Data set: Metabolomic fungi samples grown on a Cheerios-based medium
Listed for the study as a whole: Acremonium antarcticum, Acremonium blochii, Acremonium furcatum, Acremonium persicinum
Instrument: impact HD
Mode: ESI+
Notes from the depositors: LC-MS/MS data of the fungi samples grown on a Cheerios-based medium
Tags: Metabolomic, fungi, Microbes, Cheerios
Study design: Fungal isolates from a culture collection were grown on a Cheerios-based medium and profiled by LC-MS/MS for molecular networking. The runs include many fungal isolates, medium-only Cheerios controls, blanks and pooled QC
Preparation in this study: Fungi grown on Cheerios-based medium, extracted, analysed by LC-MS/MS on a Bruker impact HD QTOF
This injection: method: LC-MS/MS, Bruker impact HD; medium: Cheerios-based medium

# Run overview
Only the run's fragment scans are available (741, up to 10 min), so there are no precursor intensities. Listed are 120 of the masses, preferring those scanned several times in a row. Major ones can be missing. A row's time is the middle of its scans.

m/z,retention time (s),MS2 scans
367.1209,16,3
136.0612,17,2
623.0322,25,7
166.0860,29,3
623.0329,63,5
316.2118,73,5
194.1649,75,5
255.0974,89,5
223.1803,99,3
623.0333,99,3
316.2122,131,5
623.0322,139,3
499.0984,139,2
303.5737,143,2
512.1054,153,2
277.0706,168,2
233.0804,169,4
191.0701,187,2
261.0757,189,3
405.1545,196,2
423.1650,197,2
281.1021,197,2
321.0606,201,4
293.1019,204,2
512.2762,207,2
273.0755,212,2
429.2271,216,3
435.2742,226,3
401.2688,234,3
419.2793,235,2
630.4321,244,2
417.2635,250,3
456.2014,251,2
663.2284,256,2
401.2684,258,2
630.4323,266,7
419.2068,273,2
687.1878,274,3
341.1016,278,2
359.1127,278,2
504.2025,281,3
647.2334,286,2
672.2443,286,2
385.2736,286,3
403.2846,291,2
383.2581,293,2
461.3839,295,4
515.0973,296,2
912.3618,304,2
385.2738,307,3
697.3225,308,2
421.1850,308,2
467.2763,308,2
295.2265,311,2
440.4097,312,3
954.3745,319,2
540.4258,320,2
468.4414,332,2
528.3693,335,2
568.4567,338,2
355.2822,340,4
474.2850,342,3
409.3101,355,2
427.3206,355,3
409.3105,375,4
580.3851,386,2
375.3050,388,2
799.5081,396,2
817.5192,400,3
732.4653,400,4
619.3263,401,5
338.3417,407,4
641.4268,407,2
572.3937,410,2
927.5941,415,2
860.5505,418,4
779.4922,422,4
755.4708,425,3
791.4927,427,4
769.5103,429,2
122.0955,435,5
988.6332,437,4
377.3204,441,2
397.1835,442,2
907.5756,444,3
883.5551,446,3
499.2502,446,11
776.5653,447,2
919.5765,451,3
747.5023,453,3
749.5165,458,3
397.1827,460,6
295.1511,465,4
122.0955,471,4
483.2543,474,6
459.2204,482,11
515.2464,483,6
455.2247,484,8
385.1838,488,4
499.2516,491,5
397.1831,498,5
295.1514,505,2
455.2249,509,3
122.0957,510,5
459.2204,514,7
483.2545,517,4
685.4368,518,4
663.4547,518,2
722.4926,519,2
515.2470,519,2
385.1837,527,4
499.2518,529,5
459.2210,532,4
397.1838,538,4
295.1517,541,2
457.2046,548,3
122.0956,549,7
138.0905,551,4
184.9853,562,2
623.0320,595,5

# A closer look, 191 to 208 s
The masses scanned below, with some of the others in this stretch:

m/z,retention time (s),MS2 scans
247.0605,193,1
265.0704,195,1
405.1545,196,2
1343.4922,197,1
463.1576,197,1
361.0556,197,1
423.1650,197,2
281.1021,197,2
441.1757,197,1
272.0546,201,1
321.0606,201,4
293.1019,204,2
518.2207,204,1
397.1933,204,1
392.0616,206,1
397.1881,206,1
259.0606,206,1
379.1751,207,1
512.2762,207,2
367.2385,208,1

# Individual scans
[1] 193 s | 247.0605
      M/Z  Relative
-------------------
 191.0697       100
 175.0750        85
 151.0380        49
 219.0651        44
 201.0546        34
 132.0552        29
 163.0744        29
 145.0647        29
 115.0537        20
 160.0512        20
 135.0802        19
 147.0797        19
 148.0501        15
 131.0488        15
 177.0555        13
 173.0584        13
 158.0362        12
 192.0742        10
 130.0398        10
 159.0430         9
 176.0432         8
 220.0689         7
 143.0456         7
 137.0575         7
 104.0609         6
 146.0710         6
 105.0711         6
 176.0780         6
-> Ion C13H11O5+, likely [M+H]+ of C13H10O5; structure open. Confidence 0.84.
Fragment ions: 219.0651 C12H11O4+ (loss of CO) | 201.0546 C12H9O3+ (loss of CH2O2) | 191.0697 C11H11O3+ (loss of C2O2) | 175.0750 C11H11O2+ (loss of C2O3) | 173.0584 C11H9O2+ (loss of C2H2O3) | 163.0744 C10H11O2+ (loss of C3O3) | 160.0512 C10H8O2+• | 159.0430 C10H7O2+ (loss of C3H4O3) | 158.0362 C10H6O2+• | 151.0380 C8H7O3+ (loss of C5H4O2) | 147.0797 C10H11O+ (loss of C3O4) | 145.0647 C10H9O+ | 131.0488 C9H7O+ | 115.0537 C9H7+

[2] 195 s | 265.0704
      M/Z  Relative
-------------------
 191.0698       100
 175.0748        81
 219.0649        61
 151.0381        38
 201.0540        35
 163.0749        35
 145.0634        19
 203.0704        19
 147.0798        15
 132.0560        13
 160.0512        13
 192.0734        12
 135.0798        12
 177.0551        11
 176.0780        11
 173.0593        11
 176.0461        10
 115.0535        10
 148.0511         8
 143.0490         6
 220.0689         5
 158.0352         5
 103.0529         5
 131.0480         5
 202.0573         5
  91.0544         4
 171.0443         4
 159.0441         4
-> Ion C13H13O6+, likely [M+H]+ of C13H12O6; structure open. Confidence 0.87.
Fragment ions: 219.0649 C12H11O4+ (loss of CH2O2) | 203.0704 C12H11O3+ (loss of CH2O3) | 201.0540 C12H9O3+ (loss of CH2O2 + H2O) | 191.0698 C11H11O3+ (loss of C2H2O3) | 176.0461 C10H8O3+• | 175.0748 C11H11O2+ (loss of C2H2O4) | 173.0593 C11H9O2+ (loss of C2H4O4) | 163.0749 C10H11O2+ | 160.0512 C10H8O2+• | 151.0381 C8H7O3+ | 147.0798 C10H11O+ | 145.0634 C10H9O+ | 143.0490 C10H7O+ | 135.0798 C9H11O+ | 132.0560 C9H8O+• | 131.0480 C9H7O+ | 115.0535 C9H7+ | 103.0529 C8H7+ | 91.0544 C7H7+
Candidates for C13H12O6 [M+H]+, with the chance of each: COc1cc(O)c2c(c1)C1OC(=O)CC1(C)OC2=O, p=0.25 | not listed, p=0.75

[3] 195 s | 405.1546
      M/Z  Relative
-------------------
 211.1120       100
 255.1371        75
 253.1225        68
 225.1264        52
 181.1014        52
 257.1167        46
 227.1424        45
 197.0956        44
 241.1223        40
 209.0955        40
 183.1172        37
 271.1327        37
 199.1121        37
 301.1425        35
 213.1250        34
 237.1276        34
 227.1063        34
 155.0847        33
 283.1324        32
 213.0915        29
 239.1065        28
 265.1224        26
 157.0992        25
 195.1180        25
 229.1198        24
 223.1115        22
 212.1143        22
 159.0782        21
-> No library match. Formula: undetermined. Small ions: 155.0847 C12H11+.

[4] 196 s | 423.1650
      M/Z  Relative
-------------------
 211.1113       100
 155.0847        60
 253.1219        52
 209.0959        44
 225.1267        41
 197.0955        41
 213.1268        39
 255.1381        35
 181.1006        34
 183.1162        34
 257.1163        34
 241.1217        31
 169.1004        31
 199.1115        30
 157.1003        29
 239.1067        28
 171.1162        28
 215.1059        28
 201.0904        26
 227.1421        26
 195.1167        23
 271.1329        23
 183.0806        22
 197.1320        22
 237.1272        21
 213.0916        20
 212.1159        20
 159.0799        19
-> Ion C21H27O9+, likely [M+H]+ of C21H26O9; structure open. Confidence 0.95.
Fragment ions: 271.1329 C17H19O3+ | 257.1163 C16H17O3+ | 255.1381 C17H19O2+ | 253.1219 C17H17O2+ | 241.1217 C16H17O2+ | 239.1067 C16H15O2+ | 237.1272 C17H17O+ | 227.1421 C16H19O+ | 225.1267 C16H17O+ | 215.1059 C14H15O2+ | 213.1268 C15H17O+ | 211.1113 C15H15O+ | 209.0959 C15H13O+ | 201.0904 C13H13O2+ | 199.1115 C14H15O+ | 197.1320 C15H17+ | 197.0955 C14H13O+ | 195.1167 C15H15+ | 183.1162 C14H15+ | 183.0806 C13H11O+ | 181.1006 C14H13+ | 171.1162 C13H15+ | 169.1004 C13H13+ | 159.0799 C11H11O+ | 157.1003 C12H13+ | 155.0847 C12H11+

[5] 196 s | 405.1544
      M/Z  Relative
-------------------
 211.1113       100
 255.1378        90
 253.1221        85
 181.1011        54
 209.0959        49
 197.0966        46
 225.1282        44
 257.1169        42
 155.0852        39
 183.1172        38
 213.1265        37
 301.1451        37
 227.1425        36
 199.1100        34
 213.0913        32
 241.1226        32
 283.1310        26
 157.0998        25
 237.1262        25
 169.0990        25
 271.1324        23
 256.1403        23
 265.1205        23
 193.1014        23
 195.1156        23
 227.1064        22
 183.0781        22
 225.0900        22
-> Comes out with scan 4, and together they fit one molecule, C21H26O9, as [M+H]+ there and [M+H-H2O]+ here. So this ion is probably C21H25O8+.
Fragment ions: 283.1310 C18H19O3+ | 271.1324 C17H19O3+ | 265.1205 C18H17O2+ | 257.1169 C16H17O3+ | 255.1378 C17H19O2+ | 253.1221 C17H17O2+ | 237.1262 C17H17O+ | 227.1425 C16H19O+ | 227.1064 C15H15O2+ | 225.0900 C15H13O2+ | 213.1265 C15H17O+ | 211.1113 C15H15O+ | 209.0959 C15H13O+ | 199.1100 C14H15O+ | 195.1156 C15H15+ | 181.1011 C14H13+ | 157.0998 C12H13+ | 155.0852 C12H11+
Candidates for C21H24O8 [M+H]+, with the chance of each: CC(=O)OC1C=CC23OC(=O)C1(C)C2C(C(=O)O)C12CC(=O)C(CO)(CCC13)C2, p=0.12 | not listed, p=0.88

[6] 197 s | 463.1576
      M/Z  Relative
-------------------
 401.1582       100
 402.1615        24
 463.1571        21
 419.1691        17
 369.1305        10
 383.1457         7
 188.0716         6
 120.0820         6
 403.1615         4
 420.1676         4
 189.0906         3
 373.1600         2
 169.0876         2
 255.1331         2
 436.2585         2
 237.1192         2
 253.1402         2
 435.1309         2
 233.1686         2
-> Tentative composition C21H28NaO10+. This ion alone may not settle the call.

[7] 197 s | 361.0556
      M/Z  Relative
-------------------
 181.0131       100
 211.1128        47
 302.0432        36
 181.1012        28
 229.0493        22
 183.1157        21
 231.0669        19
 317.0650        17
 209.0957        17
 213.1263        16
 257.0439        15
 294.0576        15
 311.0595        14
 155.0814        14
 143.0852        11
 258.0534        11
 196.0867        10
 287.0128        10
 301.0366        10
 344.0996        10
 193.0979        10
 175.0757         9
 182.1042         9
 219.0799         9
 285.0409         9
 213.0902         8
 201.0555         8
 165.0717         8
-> Tentative composition C17H13O9+.

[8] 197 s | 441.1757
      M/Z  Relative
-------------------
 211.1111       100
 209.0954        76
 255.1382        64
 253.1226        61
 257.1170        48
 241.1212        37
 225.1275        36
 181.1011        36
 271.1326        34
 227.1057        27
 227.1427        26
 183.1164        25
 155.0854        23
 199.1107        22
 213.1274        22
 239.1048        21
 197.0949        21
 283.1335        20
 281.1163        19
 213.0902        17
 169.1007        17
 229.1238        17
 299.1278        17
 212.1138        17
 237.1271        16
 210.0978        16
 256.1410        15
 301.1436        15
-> Ion C21H29O10+, likely [M+H]+ of C21H28O10; structure open. Confidence 0.82.
Fragment ions: 299.1278 C18H19O4+ | 281.1163 C18H17O3+ | 271.1326 C17H19O3+ | 257.1170 C16H17O3+ | 241.1212 C16H17O2+ | 239.1048 C16H15O2+ | 237.1271 C17H17O+ | 227.1427 C16H19O+ | 227.1057 C15H15O2+ | 213.1274 C15H17O+ | 213.0902 C14H13O2+ | 211.1111 C15H15O+ | 209.0954 C15H13O+ | 199.1107 C14H15O+ | 197.0949 C14H13O+ | 183.1164 C14H15+ | 181.1011 C14H13+ | 169.1007 C13H13+ | 155.0854 C12H11+

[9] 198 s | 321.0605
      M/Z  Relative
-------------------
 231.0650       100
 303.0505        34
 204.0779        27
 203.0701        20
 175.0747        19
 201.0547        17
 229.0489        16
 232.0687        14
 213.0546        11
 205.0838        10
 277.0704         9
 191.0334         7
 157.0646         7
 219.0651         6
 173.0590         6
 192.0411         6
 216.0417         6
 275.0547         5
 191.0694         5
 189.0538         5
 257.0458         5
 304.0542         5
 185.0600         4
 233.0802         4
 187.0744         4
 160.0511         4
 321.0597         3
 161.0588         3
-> [M+H]+ of C15H12O8; a weak lead is alternarian acid, COc1cc(O)c(C(=O)O)c(-c2c(C)cc(C(=O)O)oc2=O)c1 or something close to it. Confidence 0.50.
Fragment ions: 321.0597 precursor | 277.0704 C14H13O6+ (loss of CO2) | 275.0547 C14H11O6+ (loss of CH2O2) | 231.0650 C13H11O4+ (loss of C2H2O4) | 229.0489 C13H9O4+ (loss of C2H4O4) | 219.0651 C12H11O4+ | 213.0546 C13H9O3+ | 204.0779 C12H12O3+• | 203.0701 C12H11O3+ | 201.0547 C12H9O3+ | 191.0694 C11H11O3+ | 191.0334 C10H7O4+ | 189.0538 C11H9O3+ | 175.0747 C11H11O2+ | 173.0590 C11H9O2+ | 157.0646 C11H9O+

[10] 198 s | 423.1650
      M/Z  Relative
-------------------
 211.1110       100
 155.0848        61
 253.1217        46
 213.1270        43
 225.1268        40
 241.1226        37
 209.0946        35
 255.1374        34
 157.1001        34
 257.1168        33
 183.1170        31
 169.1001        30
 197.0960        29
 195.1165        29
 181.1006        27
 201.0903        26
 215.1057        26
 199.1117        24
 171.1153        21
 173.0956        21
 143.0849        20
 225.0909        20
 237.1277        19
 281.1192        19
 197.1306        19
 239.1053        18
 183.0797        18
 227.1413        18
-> Elutes with scan 8, and together they fit one molecule, C21H28O10, as [M+H]+ there and [M+H-H2O]+ here. So this ion is probably C21H27O9+.
Fragment ions: 257.1168 C16H17O3+ | 255.1374 C17H19O2+ | 253.1217 C17H17O2+ | 239.1053 C16H15O2+ | 227.1413 C16H19O+ | 225.1268 C16H17O+ | 225.0909 C15H13O2+ | 215.1057 C14H15O2+ | 213.1270 C15H17O+ | 211.1110 C15H15O+ | 209.0946 C15H13O+ | 201.0903 C13H13O2+ | 199.1117 C14H15O+ | 197.0960 C14H13O+ | 195.1165 C15H15+ | 183.1170 C14H15+ | 183.0797 C13H11O+ | 181.1006 C14H13+ | 173.0956 C12H13O+ | 171.1153 C13H15+ | 169.1001 C13H13+ | 157.1001 C12H13+ | 155.0848 C12H11+ | 143.0849 C11H11+

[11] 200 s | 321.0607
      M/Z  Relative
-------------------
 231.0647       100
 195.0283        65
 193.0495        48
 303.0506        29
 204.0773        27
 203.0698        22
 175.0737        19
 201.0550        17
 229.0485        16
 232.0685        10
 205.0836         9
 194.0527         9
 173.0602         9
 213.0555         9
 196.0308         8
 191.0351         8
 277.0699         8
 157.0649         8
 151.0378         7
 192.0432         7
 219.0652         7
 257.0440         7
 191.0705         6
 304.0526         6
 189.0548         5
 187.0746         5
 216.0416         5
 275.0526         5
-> Ion C15H13O8+, likely [M+H]+ of C15H12O8; structure open. Confidence 0.83.
Fragment ions: 277.0699 C14H13O6+ (loss of CO2) | 257.0440 C14H9O5+ (loss of CH2O2 + H2O) | 231.0647 C13H11O4+ (loss of C2H2O4) | 229.0485 C13H9O4+ (loss of C2H4O4) | 219.0652 C12H11O4+ | 204.0773 C12H12O3+• | 203.0698 C12H11O3+ | 195.0283 C9H7O5+ | 193.0495 C10H9O4+ | 191.0705 C11H11O3+ | 189.0548 C11H9O3+ | 187.0746 C12H11O2+ | 175.0737 C11H11O2+ | 157.0649 C11H9O+ | 151.0378 C8H7O3+

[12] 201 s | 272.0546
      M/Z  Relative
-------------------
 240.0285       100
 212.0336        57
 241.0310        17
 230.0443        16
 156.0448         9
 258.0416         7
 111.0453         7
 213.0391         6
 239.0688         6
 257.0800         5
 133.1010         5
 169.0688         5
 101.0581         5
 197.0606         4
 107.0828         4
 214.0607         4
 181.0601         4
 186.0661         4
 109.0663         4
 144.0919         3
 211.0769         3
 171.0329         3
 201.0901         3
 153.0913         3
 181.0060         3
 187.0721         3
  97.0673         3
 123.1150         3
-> Ion C14H10NO5+, likely [M+H]+ of C14H9NO5; structure open. Confidence 0.77.
Fragment ions: 230.0443 C12H8NO4+ (loss of C2H2O) | 156.0448 C10H6NO+

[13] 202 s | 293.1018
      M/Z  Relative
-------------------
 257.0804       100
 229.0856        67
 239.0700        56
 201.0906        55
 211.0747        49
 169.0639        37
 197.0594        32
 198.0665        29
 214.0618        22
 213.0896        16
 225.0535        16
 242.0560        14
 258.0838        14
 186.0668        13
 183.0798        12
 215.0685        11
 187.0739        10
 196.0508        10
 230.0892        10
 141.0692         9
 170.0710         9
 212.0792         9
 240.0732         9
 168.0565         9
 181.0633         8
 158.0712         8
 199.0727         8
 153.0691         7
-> Ion C15H17O6+, likely [M+H]+ of C15H16O6; structure open. Confidence 1.00.
Fragment ions: 257.0804 C15H13O4+ (loss of 2 H2O) | 242.0560 C14H10O4+• | 239.0700 C15H11O3+ (loss of 3 H2O) | 229.0856 C14H13O3+ (loss of CH2O2 + H2O) | 225.0535 C14H9O3+ | 215.0685 C13H11O3+ (loss of C2H6O3) | 214.0618 C13H10O3+• | 213.0896 C14H13O2+ (loss of CH4O4) | 211.0747 C14H11O2+ | 201.0906 C13H13O2+ (loss of C2H4O4) | 198.0665 C13H10O2+• | 197.0594 C13H9O2+ | 196.0508 C13H8O2+• | 187.0739 C12H11O2+ | 186.0668 C12H10O2+• | 183.0798 C13H11O+ | 181.0633 C13H9O+ | 169.0639 C12H9O+ | 153.0691 C12H9+ | 141.0692 C11H9+
Candidates for C15H16O6 [M+H]+, with the chance of each: Altenuene, COc1cc(O)c2c(c1)C1=CC(O)C(O)CC1(C)OC2=O, p=0.12 | not listed, p=0.88

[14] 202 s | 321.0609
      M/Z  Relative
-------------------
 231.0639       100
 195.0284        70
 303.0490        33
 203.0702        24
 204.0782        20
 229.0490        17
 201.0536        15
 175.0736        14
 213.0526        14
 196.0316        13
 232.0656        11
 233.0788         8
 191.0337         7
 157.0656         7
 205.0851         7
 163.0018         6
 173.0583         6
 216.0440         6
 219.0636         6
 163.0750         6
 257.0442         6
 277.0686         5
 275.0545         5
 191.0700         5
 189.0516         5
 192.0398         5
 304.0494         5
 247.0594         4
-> Ion C15H13O8+, likely [M+H]+ of C15H12O8; structure open. Confidence 0.84.
Fragment ions: 303.0490 C15H11O7+ (loss of H2O) | 277.0686 C14H13O6+ (loss of CO2) | 275.0545 C14H11O6+ (loss of CH2O2) | 257.0442 C14H9O5+ (loss of CH2O2 + H2O) | 247.0594 C13H11O5+ (loss of C2H2O3) | 231.0639 C13H11O4+ (loss of C2H2O4) | 229.0490 C13H9O4+ (loss of C2H4O4) | 219.0636 C12H11O4+ | 205.0851 C12H13O3+ | 204.0782 C12H12O3+• | 203.0702 C12H11O3+ | 201.0536 C12H9O3+ | 195.0284 C9H7O5+ | 191.0700 C11H11O3+ | 191.0337 C10H7O4+ | 173.0583 C11H9O2+

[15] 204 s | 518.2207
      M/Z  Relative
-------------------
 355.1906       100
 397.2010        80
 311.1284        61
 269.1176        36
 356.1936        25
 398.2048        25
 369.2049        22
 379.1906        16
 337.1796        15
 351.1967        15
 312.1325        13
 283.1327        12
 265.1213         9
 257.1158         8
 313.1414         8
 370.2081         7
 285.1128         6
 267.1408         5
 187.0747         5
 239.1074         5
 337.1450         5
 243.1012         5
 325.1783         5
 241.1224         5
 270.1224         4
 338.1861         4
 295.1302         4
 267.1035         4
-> Tentative composition C27H36NO7S+. Confidence 0.61.
Fragment ions: 379.1906 C24H27O4+ | 369.2049 C23H29O4+ | 355.1906 C25H25NO+• | 351.1967 C20H31O3S+ | 337.1796 C22H25O3+ | 337.1450 C18H25O4S+ | 325.1783 C21H25O3+ | 313.1414 C19H21O4+ | 283.1327 C18H19O3+ | 267.1408 C15H23O2S+ | 267.1035 C14H19O3S+ | 265.1213 C18H17O2+ | 257.1158 C16H17O3+ | 243.1012 C15H15O3+ | 241.1224 C16H17O2+ | 187.0747 C12H11O2+

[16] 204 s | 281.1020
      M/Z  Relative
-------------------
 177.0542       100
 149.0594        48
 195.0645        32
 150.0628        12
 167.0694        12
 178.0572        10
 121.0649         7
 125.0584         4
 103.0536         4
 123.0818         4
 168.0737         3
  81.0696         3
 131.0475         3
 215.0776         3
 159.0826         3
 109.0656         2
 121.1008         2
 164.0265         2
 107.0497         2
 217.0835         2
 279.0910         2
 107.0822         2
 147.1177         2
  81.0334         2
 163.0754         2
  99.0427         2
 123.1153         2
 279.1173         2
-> Ion C14H17O6+, likely [M+H]+ of C14H16O6; structure open. Confidence 0.80.
Fragment ions: 195.0645 C10H11O4+ (loss of C4H6O2) | 177.0542 C10H9O3+ | 167.0694 C9H11O3+ | 149.0594 C9H9O2+ | 125.0584 C7H9O2+ | 121.0649 C8H9O+
Candidates for C14H16O6 [M+H]+, with the chance of each: Talarodioxadione, CC1Cc2cc(O)cc(O)c2C(=O)OC(C)CC(=O)O1, p=0.32 | C=C(C)C(=O)OC12CC3CC(C1)OC(=O)C(C2)C(=O)O3, p=0.04 | not listed, p=0.64

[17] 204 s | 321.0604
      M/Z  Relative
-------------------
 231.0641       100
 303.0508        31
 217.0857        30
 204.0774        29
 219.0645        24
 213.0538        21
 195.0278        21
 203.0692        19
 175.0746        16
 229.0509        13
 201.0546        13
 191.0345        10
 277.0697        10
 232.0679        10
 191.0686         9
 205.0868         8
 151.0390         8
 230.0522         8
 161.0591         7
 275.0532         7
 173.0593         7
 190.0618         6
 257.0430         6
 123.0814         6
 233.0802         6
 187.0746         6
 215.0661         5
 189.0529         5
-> Ion C15H13O8+, likely [M+H]+ of C15H12O8; structure open. Confidence 0.83.
Fragment ions: 277.0697 C14H13O6+ (loss of CO2) | 275.0532 C14H11O6+ (loss of CH2O2) | 257.0430 C14H9O5+ (loss of CH2O2 + H2O) | 233.0802 C13H13O4+ (loss of C2O4) | 231.0641 C13H11O4+ (loss of C2H2O4) | 219.0645 C12H11O4+ | 213.0538 C13H9O3+ | 204.0774 C12H12O3+• | 203.0692 C12H11O3+ | 201.0546 C12H9O3+ | 195.0278 C9H7O5+ | 191.0686 C11H11O3+ | 189.0529 C11H9O3+ | 187.0746 C12H11O2+ | 175.0746 C11H11O2+ | 173.0593 C11H9O2+ | 161.0591 C10H9O2+ | 151.0390 C8H7O3+

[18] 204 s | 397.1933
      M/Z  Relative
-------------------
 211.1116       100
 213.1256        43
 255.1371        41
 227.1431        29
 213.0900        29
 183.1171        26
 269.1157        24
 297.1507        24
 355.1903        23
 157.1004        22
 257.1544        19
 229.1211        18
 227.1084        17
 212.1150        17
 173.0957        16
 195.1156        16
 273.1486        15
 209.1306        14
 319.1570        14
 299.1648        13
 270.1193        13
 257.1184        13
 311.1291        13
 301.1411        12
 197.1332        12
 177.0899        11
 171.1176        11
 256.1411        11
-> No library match. Formula: undetermined. Small ions: 157.1004 C12H13+.

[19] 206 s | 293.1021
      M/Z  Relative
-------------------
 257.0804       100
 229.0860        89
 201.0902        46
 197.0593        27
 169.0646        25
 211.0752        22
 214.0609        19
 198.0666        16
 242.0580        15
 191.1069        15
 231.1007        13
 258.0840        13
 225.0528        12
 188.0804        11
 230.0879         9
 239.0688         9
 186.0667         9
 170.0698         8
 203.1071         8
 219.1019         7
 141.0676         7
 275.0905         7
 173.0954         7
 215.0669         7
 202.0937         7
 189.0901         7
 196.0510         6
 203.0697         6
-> Ion C15H17O6+, likely [M+H]+ of C15H16O6; structure open. Confidence 1.00.
Fragment ions: 275.0905 C15H15O5+ (loss of H2O) | 257.0804 C15H13O4+ (loss of 2 H2O) | 239.0688 C15H11O3+ (loss of 3 H2O) | 231.1007 C14H15O3+ (loss of CH2O3) | 229.0860 C14H13O3+ (loss of CH2O2 + H2O) | 225.0528 C14H9O3+ | 214.0609 C13H10O3+• | 211.0752 C14H11O2+ | 203.0697 C12H11O3+ (loss of C3H6O3) | 201.0902 C13H13O2+ (loss of C2H4O4) | 198.0666 C13H10O2+• | 197.0593 C13H9O2+ | 189.0901 C12H13O2+ | 173.0954 C12H13O+ | 169.0646 C12H9O+
Candidates for C15H16O6 [M+H]+, with the chance of each: Altenuene, COc1cc(O)c2c(c1)C1=CC(O)C(O)CC1(C)OC2=O, p=0.12 | not listed, p=0.88

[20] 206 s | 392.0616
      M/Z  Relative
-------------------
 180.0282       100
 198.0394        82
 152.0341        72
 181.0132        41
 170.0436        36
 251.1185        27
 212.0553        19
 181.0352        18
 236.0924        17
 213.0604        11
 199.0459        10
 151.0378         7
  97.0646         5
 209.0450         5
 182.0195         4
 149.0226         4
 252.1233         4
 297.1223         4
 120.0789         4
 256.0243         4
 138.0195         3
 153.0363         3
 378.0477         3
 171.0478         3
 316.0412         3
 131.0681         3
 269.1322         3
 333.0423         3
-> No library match. Candidate ion formulas, none certain: C18H18NO5S2+, score 0.47. Small ions: 97.0646 C6H9O+.

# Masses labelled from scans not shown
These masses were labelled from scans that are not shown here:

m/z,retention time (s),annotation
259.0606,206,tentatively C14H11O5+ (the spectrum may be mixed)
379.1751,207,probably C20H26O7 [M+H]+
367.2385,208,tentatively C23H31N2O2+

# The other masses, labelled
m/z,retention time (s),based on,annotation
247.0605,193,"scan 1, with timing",probably [M+H-H2O]+ of the molecule that gives 265.0704 (C13H12O6)
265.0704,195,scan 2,probably C13H12O6 [M+H]+
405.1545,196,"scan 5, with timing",probably [M+H-2H2O]+ of the molecule that gives 441.1757 (C21H28O10)
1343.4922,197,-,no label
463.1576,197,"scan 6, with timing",probably [M+Na]+ of the molecule that gives 441.1757 (C21H28O10)
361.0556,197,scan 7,tentatively C17H13O9+
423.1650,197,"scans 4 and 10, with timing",probably [M+H-H2O]+ of the molecule that gives 441.1757 (C21H28O10)
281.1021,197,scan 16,probably C14H16O6 [M+H]+
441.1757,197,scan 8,probably C21H28O10 [M+H]+
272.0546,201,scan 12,probably C14H9NO5 [M+H]+
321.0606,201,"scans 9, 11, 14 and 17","tentatively alternarian acid or an isomer, C15H12O8 [M+H]+"
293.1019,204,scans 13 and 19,probably C15H16O6 [M+H]+
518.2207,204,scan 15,tentatively C27H36NO7S+
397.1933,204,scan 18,no label
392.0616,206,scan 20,no label
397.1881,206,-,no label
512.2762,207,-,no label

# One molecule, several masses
- At 195 s, 2 masses probably come from one molecule, C13H12O6: 265.0704 [M+H]+ and 247.0605 [M+H-H2O]+.
- At 197 s, 4 masses probably come from one molecule, C21H28O10: 441.1757 [M+H]+, 463.1576 [M+Na]+, 423.1650 [M+H-H2O]+ and 405.1545 [M+H-2H2O]+.